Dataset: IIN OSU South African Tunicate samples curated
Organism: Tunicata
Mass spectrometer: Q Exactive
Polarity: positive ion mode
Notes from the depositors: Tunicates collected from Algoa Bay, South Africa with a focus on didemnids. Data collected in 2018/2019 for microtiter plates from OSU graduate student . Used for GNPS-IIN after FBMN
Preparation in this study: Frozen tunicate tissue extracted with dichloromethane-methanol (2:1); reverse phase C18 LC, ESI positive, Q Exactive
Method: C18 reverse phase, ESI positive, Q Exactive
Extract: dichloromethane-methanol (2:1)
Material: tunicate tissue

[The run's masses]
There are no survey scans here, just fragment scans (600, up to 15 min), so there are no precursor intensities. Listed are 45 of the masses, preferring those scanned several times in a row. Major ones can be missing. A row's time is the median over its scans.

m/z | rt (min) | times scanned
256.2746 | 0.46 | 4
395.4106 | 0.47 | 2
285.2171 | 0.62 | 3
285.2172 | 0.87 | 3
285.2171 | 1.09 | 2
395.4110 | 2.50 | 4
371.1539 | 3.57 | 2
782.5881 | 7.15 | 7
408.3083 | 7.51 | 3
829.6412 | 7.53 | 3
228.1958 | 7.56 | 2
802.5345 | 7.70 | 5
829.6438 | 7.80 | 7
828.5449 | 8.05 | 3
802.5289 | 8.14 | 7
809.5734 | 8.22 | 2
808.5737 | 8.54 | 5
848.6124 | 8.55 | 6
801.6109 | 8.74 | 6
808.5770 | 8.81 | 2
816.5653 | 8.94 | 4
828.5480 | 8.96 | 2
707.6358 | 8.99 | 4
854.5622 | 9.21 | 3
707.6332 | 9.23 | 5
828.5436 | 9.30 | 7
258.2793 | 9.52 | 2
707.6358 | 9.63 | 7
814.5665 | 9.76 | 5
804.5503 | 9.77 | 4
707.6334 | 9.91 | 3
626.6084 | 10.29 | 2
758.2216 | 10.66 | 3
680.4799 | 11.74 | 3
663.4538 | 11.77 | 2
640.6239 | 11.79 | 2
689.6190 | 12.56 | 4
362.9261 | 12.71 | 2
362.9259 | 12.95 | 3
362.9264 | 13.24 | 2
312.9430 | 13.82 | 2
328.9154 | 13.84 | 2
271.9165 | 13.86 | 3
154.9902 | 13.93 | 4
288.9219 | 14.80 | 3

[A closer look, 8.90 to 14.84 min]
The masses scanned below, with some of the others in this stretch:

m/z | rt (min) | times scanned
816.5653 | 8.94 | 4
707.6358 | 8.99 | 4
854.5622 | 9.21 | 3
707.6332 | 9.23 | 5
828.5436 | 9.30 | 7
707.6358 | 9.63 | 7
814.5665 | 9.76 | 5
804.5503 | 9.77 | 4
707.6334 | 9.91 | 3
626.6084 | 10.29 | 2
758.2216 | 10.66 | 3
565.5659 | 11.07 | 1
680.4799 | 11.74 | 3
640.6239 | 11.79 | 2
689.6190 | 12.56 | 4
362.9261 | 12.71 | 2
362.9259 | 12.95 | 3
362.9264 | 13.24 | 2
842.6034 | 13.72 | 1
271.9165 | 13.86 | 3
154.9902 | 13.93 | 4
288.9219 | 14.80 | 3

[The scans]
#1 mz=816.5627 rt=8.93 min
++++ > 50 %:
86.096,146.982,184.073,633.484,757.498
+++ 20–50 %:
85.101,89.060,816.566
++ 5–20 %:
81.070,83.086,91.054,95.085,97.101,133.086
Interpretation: By mass alone: 133.086 C6H13O3+, 97.101 C7H13+, 95.085 C7H11+, 91.054 C7H7+, 89.060 C4H9O2+, 86.096 C5H12N+, 85.101 C6H13+, 83.086 C6H11+, 81.070 C6H9+. No formula scored well. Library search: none.

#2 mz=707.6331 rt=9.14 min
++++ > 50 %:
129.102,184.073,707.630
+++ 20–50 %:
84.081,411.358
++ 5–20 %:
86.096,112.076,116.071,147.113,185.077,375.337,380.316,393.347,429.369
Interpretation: By mass alone: 147.113 C6H15N2O2+, 129.102 C6H13N2O+, 116.071 C5H10NO2+, 112.076 C6H10NO+, 86.096 C5H12N+, 84.081 C5H10N+. No formula scored well. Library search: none.

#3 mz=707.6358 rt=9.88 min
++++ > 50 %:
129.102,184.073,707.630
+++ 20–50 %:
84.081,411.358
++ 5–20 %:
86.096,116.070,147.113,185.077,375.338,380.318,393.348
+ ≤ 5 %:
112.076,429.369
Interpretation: By mass alone: 147.113 C6H15N2O2+, 116.070 C5H10NO2+, 86.096 C5H12N+, 84.081 C5H10N+. No formula scored well. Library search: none.

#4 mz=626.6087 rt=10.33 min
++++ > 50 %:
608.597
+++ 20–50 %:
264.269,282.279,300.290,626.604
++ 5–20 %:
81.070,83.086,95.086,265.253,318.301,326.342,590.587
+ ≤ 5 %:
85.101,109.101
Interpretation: Tentatively the lipid Cer 39:0;O3 (C39H79NO4, [M+H]+). (p = 0.59).
Peaks:
- 81.070: C6H9+
- 83.086: C6H11+
- 85.101: C6H13+
- 95.086: C7H11+
- 109.101: C8H13+
- 264.269: C18H34N+
- 265.253: C18H33O+
- 282.279: C18H36NO+
- 300.290: C18H38NO2+
- 318.301: C18H40NO3+
- 326.342: C21H44NO+
- 590.587: C39H76NO2+
- 608.597: C39H78NO3+
- 626.604: C39H80NO4+ (precursor)

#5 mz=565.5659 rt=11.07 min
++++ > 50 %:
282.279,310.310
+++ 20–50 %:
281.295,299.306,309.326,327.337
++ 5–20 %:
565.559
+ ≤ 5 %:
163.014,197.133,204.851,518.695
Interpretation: [M+H]+ of C36H72N2O2; probably N-[2-(hexadecanoylamino)ethyl]octadecanamide, CCCCCCCCCCCCCCCCCC(=O)NCCNC(=O)CCCCCCCCCCCCCCC or a near isomer. (p = 0.73). Likely class: Fatty Acyls.
Peaks:
- 281.295: C18H37N2+
- 282.279: C18H36NO+
- 299.306: C18H39N2O+
- 309.326: C20H41N2+
- 310.310: C20H40NO+
- 327.337: C20H43N2O+

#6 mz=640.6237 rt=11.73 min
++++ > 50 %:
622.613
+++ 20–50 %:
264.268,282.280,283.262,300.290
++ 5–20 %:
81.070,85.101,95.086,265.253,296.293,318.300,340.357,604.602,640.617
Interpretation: Probably Cer 40:0;O3, C40H81NO4, as [M+H]+. (p = 0.75).
Peaks:
- 81.070: C6H9+
- 85.101: C6H13+
- 95.086: C7H11+
- 264.268: C18H34N+
- 265.253: C18H33O+
- 282.280: C18H36NO+
- 283.262: C18H35O2+
- 300.290: C18H38NO2+
- 318.300: C18H40NO3+
- 340.357: C22H46NO+
- 604.602: C40H78NO2+
- 622.613: C40H80NO3+
- 640.617: C40H82NO4+ (precursor)

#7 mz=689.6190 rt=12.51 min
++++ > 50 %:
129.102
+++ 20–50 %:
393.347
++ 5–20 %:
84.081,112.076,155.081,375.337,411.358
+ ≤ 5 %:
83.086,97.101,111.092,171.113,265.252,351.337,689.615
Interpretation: Tentative formulas, best first: C43H81N2O4+, score 0.90. If C43H81N2O4+: fragments: 411.358 C24H47N2O3+, 393.347 C24H45N2O2+, 375.337 C24H43N2O+, 155.081 C7H11N2O2+, 129.102 C6H13N2O+, 112.076 C6H10NO+, 84.081 C5H10N+. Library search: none.

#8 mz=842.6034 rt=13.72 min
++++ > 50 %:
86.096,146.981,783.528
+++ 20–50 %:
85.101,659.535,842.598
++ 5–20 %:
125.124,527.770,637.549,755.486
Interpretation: C48H86NNaO7P+; most likely C48H86NO7P as [M+Na]+. No structure assigned. (p = 0.89). Likely class: Glycerophospholipids.
Peaks:
- 85.101: C6H13+
- 86.096: C5H12N+
- 146.981: C2H5NaO4P+
- 783.528: C45H77NaO7P+
- 842.598: C48H86NNaO7P+ (precursor)

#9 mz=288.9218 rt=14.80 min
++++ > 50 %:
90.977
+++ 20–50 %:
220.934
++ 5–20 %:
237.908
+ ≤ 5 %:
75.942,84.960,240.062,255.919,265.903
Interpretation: Reads as inorganic or metal-containing ion. (p = 0.80)

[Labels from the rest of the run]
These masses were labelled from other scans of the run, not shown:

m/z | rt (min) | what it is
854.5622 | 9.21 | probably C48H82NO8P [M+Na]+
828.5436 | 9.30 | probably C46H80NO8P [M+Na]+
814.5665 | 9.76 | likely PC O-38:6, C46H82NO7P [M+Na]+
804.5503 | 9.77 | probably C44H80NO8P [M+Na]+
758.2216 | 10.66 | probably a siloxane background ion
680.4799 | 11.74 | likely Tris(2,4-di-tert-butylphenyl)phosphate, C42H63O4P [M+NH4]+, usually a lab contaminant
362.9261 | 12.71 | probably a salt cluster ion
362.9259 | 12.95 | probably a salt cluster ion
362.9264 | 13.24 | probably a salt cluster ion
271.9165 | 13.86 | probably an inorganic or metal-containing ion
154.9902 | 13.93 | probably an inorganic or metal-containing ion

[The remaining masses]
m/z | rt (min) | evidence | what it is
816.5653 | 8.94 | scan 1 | unknown
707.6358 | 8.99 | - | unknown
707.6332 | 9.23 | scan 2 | unknown
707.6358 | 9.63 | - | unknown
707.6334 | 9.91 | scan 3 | unknown
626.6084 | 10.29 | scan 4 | tentatively Cer 39:0;O3, C39H79NO4 [M+H]+
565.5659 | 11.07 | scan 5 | likely N-[2-(hexadecanoylamino)ethyl]octadecanamide or an isomer, C36H72N2O2 [M+H]+, usually a lab contaminant
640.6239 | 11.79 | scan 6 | likely Cer 40:0;O3, C40H81NO4 [M+H]+
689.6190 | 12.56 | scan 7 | unknown
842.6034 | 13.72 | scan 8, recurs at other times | probably C48H86NO7P [M+Na]+ (perhaps background, or a peak's tail)
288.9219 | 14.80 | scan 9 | probably an inorganic or metal-containing ion